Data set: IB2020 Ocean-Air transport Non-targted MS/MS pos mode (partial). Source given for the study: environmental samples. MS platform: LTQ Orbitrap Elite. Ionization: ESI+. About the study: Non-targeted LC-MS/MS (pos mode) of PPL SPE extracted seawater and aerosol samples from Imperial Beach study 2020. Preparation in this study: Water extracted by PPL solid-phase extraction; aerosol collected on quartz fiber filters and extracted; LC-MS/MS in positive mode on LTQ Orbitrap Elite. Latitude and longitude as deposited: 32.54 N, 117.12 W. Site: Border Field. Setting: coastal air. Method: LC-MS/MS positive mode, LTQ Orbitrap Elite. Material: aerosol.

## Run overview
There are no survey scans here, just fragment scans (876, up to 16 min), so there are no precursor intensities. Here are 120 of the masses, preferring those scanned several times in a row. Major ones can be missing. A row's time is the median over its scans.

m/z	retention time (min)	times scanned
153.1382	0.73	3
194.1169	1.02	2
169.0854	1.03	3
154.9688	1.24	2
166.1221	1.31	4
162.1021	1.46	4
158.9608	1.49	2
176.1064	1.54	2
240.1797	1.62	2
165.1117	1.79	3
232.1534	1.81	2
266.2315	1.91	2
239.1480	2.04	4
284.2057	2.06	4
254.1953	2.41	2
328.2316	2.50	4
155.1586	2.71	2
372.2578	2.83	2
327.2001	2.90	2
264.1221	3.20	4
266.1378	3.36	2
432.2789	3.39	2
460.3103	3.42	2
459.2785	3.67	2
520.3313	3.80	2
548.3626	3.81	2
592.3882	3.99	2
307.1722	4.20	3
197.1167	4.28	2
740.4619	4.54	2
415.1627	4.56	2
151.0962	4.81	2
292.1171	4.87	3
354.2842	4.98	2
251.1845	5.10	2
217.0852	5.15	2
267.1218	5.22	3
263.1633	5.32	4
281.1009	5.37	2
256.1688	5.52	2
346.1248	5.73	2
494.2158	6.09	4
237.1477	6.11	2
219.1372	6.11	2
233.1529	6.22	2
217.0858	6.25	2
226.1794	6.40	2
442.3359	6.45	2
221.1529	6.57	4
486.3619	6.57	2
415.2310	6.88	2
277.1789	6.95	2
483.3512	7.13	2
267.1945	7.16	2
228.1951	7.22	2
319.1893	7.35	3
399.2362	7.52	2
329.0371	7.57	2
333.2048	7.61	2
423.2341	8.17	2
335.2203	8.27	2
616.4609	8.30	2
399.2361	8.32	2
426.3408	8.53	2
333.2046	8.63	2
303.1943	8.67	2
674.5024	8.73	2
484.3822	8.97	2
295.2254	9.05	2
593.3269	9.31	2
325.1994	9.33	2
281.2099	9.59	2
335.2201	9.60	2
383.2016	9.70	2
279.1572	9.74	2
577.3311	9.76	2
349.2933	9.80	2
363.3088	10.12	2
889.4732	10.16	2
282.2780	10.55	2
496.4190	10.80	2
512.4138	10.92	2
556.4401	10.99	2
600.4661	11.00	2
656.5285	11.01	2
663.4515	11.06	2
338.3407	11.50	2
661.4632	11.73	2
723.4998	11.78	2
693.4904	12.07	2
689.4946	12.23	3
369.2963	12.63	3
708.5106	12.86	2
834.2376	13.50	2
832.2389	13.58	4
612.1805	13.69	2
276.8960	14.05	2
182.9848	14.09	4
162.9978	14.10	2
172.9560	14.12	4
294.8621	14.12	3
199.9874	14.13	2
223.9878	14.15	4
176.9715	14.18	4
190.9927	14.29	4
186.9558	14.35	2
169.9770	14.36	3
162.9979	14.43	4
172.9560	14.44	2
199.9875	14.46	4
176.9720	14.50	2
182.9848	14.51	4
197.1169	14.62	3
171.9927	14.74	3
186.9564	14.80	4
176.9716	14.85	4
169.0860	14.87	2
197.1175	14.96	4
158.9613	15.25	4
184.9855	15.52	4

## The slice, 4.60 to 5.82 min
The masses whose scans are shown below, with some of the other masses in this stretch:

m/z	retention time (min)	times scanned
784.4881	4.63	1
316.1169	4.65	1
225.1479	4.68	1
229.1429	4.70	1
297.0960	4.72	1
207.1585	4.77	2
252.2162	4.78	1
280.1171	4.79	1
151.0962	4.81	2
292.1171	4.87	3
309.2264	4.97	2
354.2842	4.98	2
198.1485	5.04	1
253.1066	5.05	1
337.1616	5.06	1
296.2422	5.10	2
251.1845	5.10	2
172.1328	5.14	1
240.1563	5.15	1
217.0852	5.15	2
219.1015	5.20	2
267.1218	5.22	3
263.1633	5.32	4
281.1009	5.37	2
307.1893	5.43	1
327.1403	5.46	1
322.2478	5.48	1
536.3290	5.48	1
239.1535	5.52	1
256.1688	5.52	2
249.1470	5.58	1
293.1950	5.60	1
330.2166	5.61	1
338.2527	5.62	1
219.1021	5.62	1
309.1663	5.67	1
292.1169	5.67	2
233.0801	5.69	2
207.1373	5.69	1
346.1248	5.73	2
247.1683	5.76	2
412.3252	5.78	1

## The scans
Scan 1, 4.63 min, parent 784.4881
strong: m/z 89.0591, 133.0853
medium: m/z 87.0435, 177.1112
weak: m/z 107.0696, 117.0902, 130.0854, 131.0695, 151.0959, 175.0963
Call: [M+NH4]+ of C34H70O18, probably HO-PEG17-OH, OCCOCCOCCOCCOCCOCCOCCOCCOCCOCCOCCOCCOCCOCCOCCOCCOCCO. Class: Organooxygen compounds.
Chance of each structure for C34H70O18 [M+NH4]+:
- HO-PEG17-OH, OCCOCCOCCOCCOCCOCCOCCOCCOCCOCCOCCOCCOCCOCCOCCOCCOCCO 0.87
- something else 0.13
Assigned peaks:
- 177.1112 C8H17O4+
- 133.0853 C6H13O3+
- 131.0695 C6H11O3+
- 107.0696 C4H11O3+
- 89.0591 C4H9O2+
- 87.0435 C4H7O2+

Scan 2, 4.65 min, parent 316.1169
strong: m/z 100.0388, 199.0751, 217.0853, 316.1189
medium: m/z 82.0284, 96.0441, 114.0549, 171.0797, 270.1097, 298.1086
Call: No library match. No confident formula. By mass alone: 100.0388 C4H6NO2+, 96.0441 C5H6NO+, 82.0284 C4H4NO+.

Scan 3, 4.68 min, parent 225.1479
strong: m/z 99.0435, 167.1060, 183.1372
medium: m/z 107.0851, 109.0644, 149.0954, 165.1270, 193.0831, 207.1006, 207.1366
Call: Composition C13H21O3+; not identified further.
Assigned peaks:
- 207.1366 C13H19O2+ loss of H2O
- 183.1372 C11H19O2+ loss of C2H2O
- 167.1060 C10H15O2+ loss of C3H6O
- 165.1270 C11H17O+ loss of C2H4O2
- 149.0954 C10H13O+ loss of C3H8O2
- 109.0644 C7H9O+ loss of C6H12O2
- 107.0851 C8H11+ loss of C5H10O3
- 99.0435 C5H7O2+ loss of C8H14O

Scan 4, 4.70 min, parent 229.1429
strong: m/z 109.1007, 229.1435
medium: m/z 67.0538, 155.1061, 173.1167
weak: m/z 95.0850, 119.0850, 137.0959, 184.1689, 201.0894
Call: Likely formula C12H20O4 ([M+H]+, ion C12H21O4+).
Assigned peaks:
- 229.1435 C12H21O4+ (precursor)
- 173.1167 C9H17O3+ loss of C3H4O
- 155.1061 C9H15O2+ loss of C3H6O2
- 137.0959 C9H13O+ loss of C3H8O3
- 119.0850 C9H11+
- 109.1007 C8H13+ loss of C4H8O4
- 95.0850 C7H11+ loss of C5H10O4
- 67.0538 C5H7+ loss of C7H14O4

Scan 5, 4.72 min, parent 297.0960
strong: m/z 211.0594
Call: Tentative composition C14H17O7+.
Assigned peaks:
- 211.0594 C10H11O5+ loss of C4H6O2

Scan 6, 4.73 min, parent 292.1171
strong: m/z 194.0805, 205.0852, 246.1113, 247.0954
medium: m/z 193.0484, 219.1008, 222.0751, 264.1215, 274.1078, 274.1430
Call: Likely formula C15H17NO5 ([M+H]+, ion C15H18NO5+).
Assigned peaks:
- 264.1215 C14H18NO4+ loss of CO
- 247.0954 C14H15O4+ loss of CH3NO
- 246.1113 C14H16NO3+ loss of CH2O2
- 222.0751 C11H12NO4+ loss of C4H6O
- 219.1008 C13H15O3+ loss of C2H3NO2
- 205.0852 C12H13O3+ loss of C3H5NO2
- 194.0805 C10H12NO3+ loss of C5H6O2
- 193.0484 C10H9O4+ loss of C5H9NO

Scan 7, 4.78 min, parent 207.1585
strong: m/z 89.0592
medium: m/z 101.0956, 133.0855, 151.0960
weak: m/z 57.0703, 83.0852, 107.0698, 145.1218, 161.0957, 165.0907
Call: Tentatively Triethylene glycol monobutyl ether, CCCCOCCOCCOCCO (C10H22O4, [M+H]+). Class: Organooxygen compounds.
Chance of each structure for C10H22O4 [M+H]+:
- Triethylene glycol monobutyl ether, CCCCOCCOCCOCCO 0.64
- something else 0.36
Assigned peaks:
- 151.0960 C6H15O4+ loss of C4H8
- 145.1218 C8H17O2+ loss of C2H6O2
- 133.0855 C6H13O3+ loss of C4H10O
- 107.0698 C4H11O3+ loss of C6H12O
- 101.0956 C6H13O+ loss of C4H10O3
- 89.0592 C4H9O2+ loss of C6H14O2
- 83.0852 C6H11+
- 57.0703 C4H9+ loss of C6H14O4

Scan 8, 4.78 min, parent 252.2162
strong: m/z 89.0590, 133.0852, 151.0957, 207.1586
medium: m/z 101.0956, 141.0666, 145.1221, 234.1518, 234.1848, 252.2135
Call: Likely formula C12H26O4 ([M+NH4]+, ion C12H30NO4+). Class: Organooxygen compounds.
Assigned peaks:
- 252.2135 C12H30NO4+ (precursor)
- 207.1586 C10H23O4+ loss of C2H7N
- 151.0957 C6H15O4+ loss of C6H15N
- 133.0852 C6H13O3+
- 101.0956 C6H13O+
- 89.0590 C4H9O2+

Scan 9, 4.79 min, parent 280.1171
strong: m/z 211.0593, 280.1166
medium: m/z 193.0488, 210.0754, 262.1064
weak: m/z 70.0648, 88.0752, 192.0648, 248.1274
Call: Composition C14H18NO5+; not identified further.
Assigned peaks:
- 280.1166 C14H18NO5+ (precursor)
- 262.1064 C14H16NO4+ loss of H2O
- 211.0593 C10H11O5+ loss of C4H7N
- 210.0754 C10H12NO4+ loss of C4H6O
- 193.0488 C10H9O4+ loss of C4H9NO
- 192.0648 C10H10NO3+ loss of C4H8O2
- 88.0752 C4H10NO+ loss of C10H8O4

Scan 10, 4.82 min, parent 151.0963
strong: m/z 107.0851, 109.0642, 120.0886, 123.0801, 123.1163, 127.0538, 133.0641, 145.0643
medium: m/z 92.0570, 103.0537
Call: Tentative composition C6H15O4+. A better scan would help confirm this.

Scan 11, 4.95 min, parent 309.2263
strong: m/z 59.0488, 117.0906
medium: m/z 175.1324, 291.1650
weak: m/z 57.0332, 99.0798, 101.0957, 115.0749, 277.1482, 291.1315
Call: Composition C15H33O6+; not identified further. Class: Organooxygen compounds.
Assigned peaks:
- 175.1324 C9H19O3+ loss of C6H14O3
- 117.0906 C6H13O2+ loss of C9H20O4
- 101.0957 C6H13O+
- 99.0798 C6H11O+
- 59.0488 C3H7O+
- 57.0332 C3H5O+

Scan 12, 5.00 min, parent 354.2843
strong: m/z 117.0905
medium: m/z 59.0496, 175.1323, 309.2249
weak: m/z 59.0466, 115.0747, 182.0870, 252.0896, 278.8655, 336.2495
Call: Likely formula C17H36O6 ([M+NH4]+, ion C17H40NO6+). A better scan would help confirm this.
Chance of each structure for C17H36O6 [M+NH4]+:
- CCOCC(C)OCC(C)OCC(C)OCC(C)OCC(C)O 0.15
- CCOC(C)COC(C)COC(C)COC(C)COC(C)CO 0.11
- something else 0.74
Assigned peaks:
- 309.2249 C15H33O6+ loss of C2H7N
- 175.1323 C9H19O3+
- 117.0905 C6H13O2+
- 115.0747 C6H11O2+
- 59.0496 C3H7O+

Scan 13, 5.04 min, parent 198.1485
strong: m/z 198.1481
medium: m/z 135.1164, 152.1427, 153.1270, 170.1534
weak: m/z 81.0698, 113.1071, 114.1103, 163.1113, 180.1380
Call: Composition C11H20NO2+; not identified further.
Assigned peaks:
- 198.1481 C11H20NO2+ (precursor)
- 180.1380 C11H18NO+ loss of H2O
- 170.1534 C10H20NO+ loss of CO
- 163.1113 C11H15O+ loss of H2O + NH3
- 153.1270 C10H17O+ loss of CH3NO
- 152.1427 C10H18N+ loss of CH2O2
- 135.1164 C10H15+ loss of CH5NO2
- 81.0698 C6H9+ loss of C5H11NO2

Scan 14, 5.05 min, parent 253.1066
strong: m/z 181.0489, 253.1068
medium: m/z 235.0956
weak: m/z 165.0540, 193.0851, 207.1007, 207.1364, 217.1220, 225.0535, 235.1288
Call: Likely formula C13H16O5 ([M+H]+, ion C13H17O5+).
Assigned peaks:
- 253.1068 C13H17O5+ (precursor)
- 235.0956 C13H15O4+ loss of H2O
- 207.1007 C12H15O3+ loss of CH2O2
- 193.0851 C11H13O3+ loss of C2H4O2
- 181.0489 C9H9O4+ loss of C4H8O
- 165.0540 C9H9O3+ loss of C4H8O2

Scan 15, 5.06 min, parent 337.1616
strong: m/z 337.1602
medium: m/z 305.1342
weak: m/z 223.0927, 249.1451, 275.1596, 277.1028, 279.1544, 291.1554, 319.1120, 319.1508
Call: Likely formula C16H26O6 ([M+Na]+, ion C16H26NaO6+). A better scan would help confirm this.
Assigned peaks:
- 337.1602 C16H26NaO6+ (precursor)
- 319.1508 C16H24NaO5+ loss of H2O
- 305.1342 C15H22NaO5+ loss of CH4O
- 291.1554 C15H24NaO4+ loss of CH2O2
- 279.1544 C14H24NaO4+ loss of C2H2O2
- 277.1028 C13H18NaO5+ loss of C3H8O
- 275.1596 C15H24NaO3+ loss of CH2O3
- 249.1451 C13H22NaO3+ loss of C3H4O3
- 223.0927 C10H16NaO4+ loss of C6H10O2

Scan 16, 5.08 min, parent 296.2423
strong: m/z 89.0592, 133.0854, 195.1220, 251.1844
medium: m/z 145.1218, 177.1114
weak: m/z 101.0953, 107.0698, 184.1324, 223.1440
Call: Likely formula C14H30O5 ([M+NH4]+, ion C14H34NO5+).
Chance of each structure for C14H30O5 [M+NH4]+:
- 1-[2-[2-[2-(2-ethoxyethoxy)ethoxy]ethoxy]ethoxy]butane, CCCCOCCOCCOCCOCCOCC 0.36
- something else 0.64
Assigned peaks:
- 251.1844 C12H27O5+ loss of C2H7N
- 195.1220 C8H19O5+ loss of C6H15N
- 145.1218 C8H17O2+
- 133.0854 C6H13O3+
- 107.0698 C4H11O3+ loss of C10H23NO2
- 101.0953 C6H13O+
- 89.0592 C4H9O2+

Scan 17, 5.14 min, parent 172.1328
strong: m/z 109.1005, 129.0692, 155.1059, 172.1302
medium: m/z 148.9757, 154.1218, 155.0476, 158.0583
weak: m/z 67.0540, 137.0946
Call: Composition C9H18NO2+; not identified further. A better scan would help confirm this.
Assigned peaks:
- 155.1059 C9H15O2+ loss of NH3
- 154.1218 C9H16NO+ loss of H2O
- 137.0946 C9H13O+ loss of H2O + NH3
- 109.1005 C8H13+ loss of CH5NO2
- 67.0540 C5H7+ loss of C4H11NO2

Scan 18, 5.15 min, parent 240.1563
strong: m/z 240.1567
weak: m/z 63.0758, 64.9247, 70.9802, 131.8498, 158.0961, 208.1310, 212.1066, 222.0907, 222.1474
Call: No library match. No confident formula. Mass differences fit CH4O to 208.1310.

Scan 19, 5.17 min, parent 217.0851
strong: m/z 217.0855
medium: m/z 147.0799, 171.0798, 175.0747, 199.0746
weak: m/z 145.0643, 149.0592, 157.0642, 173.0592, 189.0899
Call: Likely formula C13H12O3 ([M+H]+, ion C13H13O3+).
Assigned peaks:
- 217.0855 C13H13O3+ (precursor)
- 199.0746 C13H11O2+ loss of H2O
- 189.0899 C12H13O2+ loss of CO
- 175.0747 C11H11O2+ loss of C2H2O
- 173.0592 C11H9O2+ loss of C2H4O
- 171.0798 C12H11O+ loss of CH2O2
- 157.0642 C11H9O+ loss of C2H4O2
- 149.0592 C9H9O2+ loss of C4H4O
- 147.0799 C10H11O+ loss of C3H2O2
- 145.0643 C10H9O+ loss of C3H4O2

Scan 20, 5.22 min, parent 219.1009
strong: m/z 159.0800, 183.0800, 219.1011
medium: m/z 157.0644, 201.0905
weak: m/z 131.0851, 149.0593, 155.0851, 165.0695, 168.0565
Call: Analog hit: 8-hydroxy-3-(4-oxopentyl)-3,4-dihydroisochromen-1-one | CC(=O)CCCC1Cc2cccc(O)c2C(=O)O1 | [M+H-H2O]+ | delta -12.0000 | -C. That gives C13H15O3+. The link is tentative.
Assigned peaks:
- 219.1011 C13H15O3+ (precursor)
- 201.0905 C13H13O2+ loss of H2O
- 183.0800 C13H11O+ loss of 2 H2O
- 165.0695 C13H9+ loss of 3 H2O
- 159.0800 C11H11O+ loss of C2H4O2
- 157.0644 C11H9O+ loss of C2H6O2
- 155.0851 C12H11+ loss of CH2O2 + H2O
- 149.0593 C9H9O2+ loss of C4H6O
- 131.0851 C10H11+ loss of C3H4O3

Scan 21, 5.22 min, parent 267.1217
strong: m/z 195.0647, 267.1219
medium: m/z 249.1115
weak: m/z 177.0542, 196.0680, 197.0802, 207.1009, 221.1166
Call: Likely formula C14H18O5 ([M+H]+, ion C14H19O5+).
Assigned peaks:
- 267.1219 C14H19O5+ (precursor)
- 249.1115 C14H17O4+ loss of H2O
- 197.0802 C10H13O4+ loss of C4H6O
- 195.0647 C10H11O4+ loss of C4H8O
- 177.0542 C10H9O3+ loss of C4H10O2

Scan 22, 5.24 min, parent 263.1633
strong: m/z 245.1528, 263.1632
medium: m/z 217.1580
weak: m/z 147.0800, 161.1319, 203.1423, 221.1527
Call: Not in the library, but it fragments like Terrecyclic Acid (C=C1C(=O)CC2C3CCC(C(=O)O)C12CC3(C)C) offset by +14.0157 = +CH2. That gives C16H22O3 ([M+H]+). The link is tentative.
Assigned peaks:
- 263.1632 C16H23O3+ (precursor)
- 245.1528 C16H21O2+ loss of H2O
- 221.1527 C14H21O2+ loss of C2H2O
- 217.1580 C15H21O+ loss of CH2O2
- 203.1423 C14H19O+ loss of C2H4O2
- 161.1319 C12H17+ loss of C4H6O3
- 147.0800 C10H11O+ loss of C6H12O2

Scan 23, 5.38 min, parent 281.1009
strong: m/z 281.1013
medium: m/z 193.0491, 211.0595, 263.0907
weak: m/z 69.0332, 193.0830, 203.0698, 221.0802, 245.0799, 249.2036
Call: Likely formula C14H16O6 ([M+H]+, ion C14H17O6+).
Assigned peaks:
- 281.1013 C14H17O6+ (precursor)
- 263.0907 C14H15O5+ loss of H2O
- 245.0799 C14H13O4+ loss of 2 H2O
- 221.0802 C12H13O4+ loss of C2H4O2
- 211.0595 C10H11O5+ loss of C4H6O
- 203.0698 C12H11O3+ loss of C2H6O3
- 193.0491 C10H9O4+ loss of C4H8O2
- 69.0332 C4H5O+

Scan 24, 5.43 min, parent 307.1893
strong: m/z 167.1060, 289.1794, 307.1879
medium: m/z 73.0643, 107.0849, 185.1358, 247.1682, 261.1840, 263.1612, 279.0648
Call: Likely formula C18H26O4 ([M+H]+, ion C18H27O4+).
Assigned peaks:
- 307.1879 C18H27O4+ (precursor)
- 289.1794 C18H25O3+ loss of H2O
- 261.1840 C17H25O2+ loss of CH2O2
- 247.1682 C16H23O2+ loss of C2H4O2
- 167.1060 C10H15O2+ loss of C8H12O2
- 107.0849 C8H11+
- 73.0643 C4H9O+

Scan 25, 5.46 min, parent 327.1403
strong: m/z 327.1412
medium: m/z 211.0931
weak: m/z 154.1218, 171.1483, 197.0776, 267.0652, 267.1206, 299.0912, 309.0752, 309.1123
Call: Tentative composition C14H24NaO7+. This ion alone may not settle the call.

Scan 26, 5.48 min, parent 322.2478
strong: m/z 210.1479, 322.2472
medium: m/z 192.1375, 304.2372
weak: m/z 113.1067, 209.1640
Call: Likely formula C18H31N3O2 ([M+H]+, ion C18H32N3O2+).
Assigned peaks:
- 322.2472 C18H32N3O2+ (precursor)
- 304.2372 C18H30N3O+ loss of H2O
- 210.1479 C12H20NO2+ loss of C6H12N2
- 209.1640 C12H21N2O+ loss of C6H11NO
- 192.1375 C12H18NO+ loss of C6H14N2O

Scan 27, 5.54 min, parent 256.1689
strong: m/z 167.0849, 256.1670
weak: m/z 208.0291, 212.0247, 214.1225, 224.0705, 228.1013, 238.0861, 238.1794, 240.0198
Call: Composition C17H22NO+; not identified further. Class: Benzene and substituted derivatives.
Assigned peaks:
- 256.1670 C17H22NO+ (precursor)
- 167.0849 C13H11+ loss of C4H11NO

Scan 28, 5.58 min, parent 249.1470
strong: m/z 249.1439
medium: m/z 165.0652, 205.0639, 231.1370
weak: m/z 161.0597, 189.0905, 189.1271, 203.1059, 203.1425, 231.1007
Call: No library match. No confident formula. Mass differences fit H2O to 231.1370, CH2O2 to 203.1425, C2H6O to 203.1059, C2H4O2 to 189.1271.

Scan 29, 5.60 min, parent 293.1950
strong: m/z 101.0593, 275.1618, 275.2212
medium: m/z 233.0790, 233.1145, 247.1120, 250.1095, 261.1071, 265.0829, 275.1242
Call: Tentative composition C14H29O6+.

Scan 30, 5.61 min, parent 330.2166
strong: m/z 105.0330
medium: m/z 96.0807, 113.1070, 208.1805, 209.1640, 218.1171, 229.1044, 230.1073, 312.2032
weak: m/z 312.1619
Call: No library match. No confident formula. By mass alone: 113.1070 C6H13N2+, 96.0807 C6H10N+.

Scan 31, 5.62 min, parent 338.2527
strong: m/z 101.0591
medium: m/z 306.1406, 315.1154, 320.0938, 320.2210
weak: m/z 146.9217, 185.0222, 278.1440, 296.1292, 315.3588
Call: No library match. Candidate ion formulas, none certain: C16H36NO6+, score 0.23. By mass alone: 101.0591 C5H9O2+.

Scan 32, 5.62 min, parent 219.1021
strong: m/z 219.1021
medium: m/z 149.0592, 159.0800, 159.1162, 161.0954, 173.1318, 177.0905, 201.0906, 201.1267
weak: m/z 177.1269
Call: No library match. No confident formula. Mass differences fit H2O to 201.0906, C2H2O to 177.0905, C2H4O2 to 159.0800. By mass alone: 159.1162 C12H15+.

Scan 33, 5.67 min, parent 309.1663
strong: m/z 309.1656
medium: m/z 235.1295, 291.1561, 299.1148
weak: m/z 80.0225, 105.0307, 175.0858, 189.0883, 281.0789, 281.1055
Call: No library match. No confident formula. Mass differences fit H2O to 291.1561.

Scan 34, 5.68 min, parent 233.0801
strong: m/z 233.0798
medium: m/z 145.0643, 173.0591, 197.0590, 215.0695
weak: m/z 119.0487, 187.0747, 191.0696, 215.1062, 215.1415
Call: Composition C13H13O4+; not identified further.
Assigned peaks:
- 233.0798 C13H13O4+ (precursor)
- 215.0695 C13H11O3+ loss of H2O
- 197.0590 C13H9O2+ loss of 2 H2O
- 191.0696 C11H11O3+ loss of C2H2O
- 187.0747 C12H11O2+ loss of CH2O2
- 173.0591 C11H9O2+ loss of C2H4O2
- 145.0643 C10H9O+ loss of C3H4O3

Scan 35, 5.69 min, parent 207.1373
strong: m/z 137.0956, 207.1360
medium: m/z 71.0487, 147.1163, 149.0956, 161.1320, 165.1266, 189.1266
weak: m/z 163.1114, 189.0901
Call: Composition C13H19O2+; not identified further.
Assigned peaks:
- 207.1360 C13H19O2+ (precursor)
- 189.1266 C13H17O+ loss of H2O
- 165.1266 C11H17O+ loss of C2H2O
- 163.1114 C11H15O+ loss of C2H4O
- 161.1320 C12H17+ loss of CH2O2
- 149.0956 C10H13O+ loss of C3H6O
- 147.1163 C11H15+ loss of C2H4O2
- 137.0956 C9H13O+ loss of C4H6O
- 71.0487 C4H7O+ loss of C9H12O

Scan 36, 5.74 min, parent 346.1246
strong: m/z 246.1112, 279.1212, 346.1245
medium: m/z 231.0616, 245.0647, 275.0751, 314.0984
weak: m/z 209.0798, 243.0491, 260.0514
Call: Likely formula C16H21NO6 ([M+Na]+, ion C16H21NNaO6+).
Assigned peaks:
- 346.1245 C16H21NNaO6+ (precursor)
- 314.0984 C15H17NNaO5+ loss of CH4O
- 279.1212 C15H19O5+ loss of CH2NNaO
- 275.0751 C12H14NNaO5+•
- 260.0514 C11H11NNaO5+ loss of C5H10O
- 246.1112 C14H16NO3+ loss of C2H5NaO3
- 245.0647 C11H12NNaO4+•
- 231.0616 C11H12NaO4+ loss of C5H9NO2
- 209.0798 C11H13O4+ loss of C5H8NNaO2

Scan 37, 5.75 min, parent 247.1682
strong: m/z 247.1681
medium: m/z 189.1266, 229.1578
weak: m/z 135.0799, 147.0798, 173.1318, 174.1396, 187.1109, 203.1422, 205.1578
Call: Composition C16H23O2+; not identified further.
Assigned peaks:
- 247.1681 C16H23O2+ (precursor)
- 229.1578 C16H21O+ loss of H2O
- 205.1578 C14H21O+ loss of C2H2O
- 203.1422 C14H19O+ loss of C2H4O
- 189.1266 C13H17O+ loss of C3H6O
- 187.1109 C13H15O+ loss of C3H8O
- 174.1396 C13H18+•
- 173.1318 C13H17+ loss of C3H6O2
- 147.0798 C10H11O+ loss of C6H12O
- 135.0799 C9H11O+ loss of C7H12O

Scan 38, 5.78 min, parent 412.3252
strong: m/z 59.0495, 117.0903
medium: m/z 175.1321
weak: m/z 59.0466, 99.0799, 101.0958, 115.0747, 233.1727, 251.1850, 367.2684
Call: Likely formula C20H42O7 ([M+NH4]+, ion C20H46NO7+). Class: Organooxygen compounds.
Chance of each structure for C20H42O7 [M+NH4]+:
- CCOC(C)COC(C)COC(C)COC(C)COC(C)COC(C)CO 0.34
- CCOCC(C)OCC(C)OCC(C)OCC(C)OCC(C)OCC(C)O 0.25
- something else 0.41
Assigned peaks:
- 367.2684 C18H39O7+ loss of C2H7N
- 251.1850 C12H27O5+ loss of C8H19NO2
- 175.1321 C9H19O3+
- 117.0903 C6H13O2+
- 115.0747 C6H11O2+
- 99.0799 C6H11O+
- 59.0495 C3H7O+

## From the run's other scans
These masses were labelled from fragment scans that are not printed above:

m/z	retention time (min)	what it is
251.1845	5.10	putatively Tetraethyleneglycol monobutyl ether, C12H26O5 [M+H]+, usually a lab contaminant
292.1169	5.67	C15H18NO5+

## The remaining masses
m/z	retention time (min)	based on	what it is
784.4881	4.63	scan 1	likely HO-PEG17-OH, C34H70O18 [M+NH4]+, usually a lab contaminant
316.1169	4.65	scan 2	unassigned
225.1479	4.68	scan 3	C13H21O3+
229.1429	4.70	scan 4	probably C12H20O4 [M+H]+
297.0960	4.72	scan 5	tentatively C14H17O7+
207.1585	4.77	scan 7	tentatively Triethylene glycol monobutyl ether, C10H22O4 [M+H]+, usually a lab contaminant
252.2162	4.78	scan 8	probably C12H26O4 [M+NH4]+
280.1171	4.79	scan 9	C14H18NO5+
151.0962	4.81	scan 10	tentatively C6H15O4+
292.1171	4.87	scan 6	probably C15H17NO5 [M+H]+
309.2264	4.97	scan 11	C15H33O6+
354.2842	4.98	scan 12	probably C17H36O6 [M+NH4]+
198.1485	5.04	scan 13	C11H20NO2+
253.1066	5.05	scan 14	probably C13H16O5 [M+H]+
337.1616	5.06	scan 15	probably C16H26O6 [M+Na]+
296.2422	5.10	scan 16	probably C14H30O5 [M+NH4]+
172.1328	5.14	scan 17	probably C9H18NO2+
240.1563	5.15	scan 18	unassigned
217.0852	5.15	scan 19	probably C13H12O3 [M+H]+
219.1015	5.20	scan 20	C13H15O3+
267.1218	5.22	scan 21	probably C14H18O5 [M+H]+
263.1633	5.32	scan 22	probably C16H22O3 [M+H]+
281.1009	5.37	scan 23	probably C14H16O6 [M+H]+
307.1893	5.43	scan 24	probably C18H26O4 [M+H]+
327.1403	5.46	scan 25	tentatively C14H24NaO7+
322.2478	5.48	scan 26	probably C18H31N3O2 [M+H]+
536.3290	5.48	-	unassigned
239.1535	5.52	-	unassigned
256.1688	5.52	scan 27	C17H22NO+
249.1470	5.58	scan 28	unassigned
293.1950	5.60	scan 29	tentatively C14H29O6+
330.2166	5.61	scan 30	unassigned
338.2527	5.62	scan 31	unassigned
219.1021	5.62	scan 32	unassigned
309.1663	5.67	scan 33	unassigned
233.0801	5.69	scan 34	C13H13O4+
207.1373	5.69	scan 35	C13H19O2+
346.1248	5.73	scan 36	probably C16H21NO6 [M+Na]+
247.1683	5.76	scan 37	C16H23O2+
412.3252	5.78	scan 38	probably C20H42O7 [M+NH4]+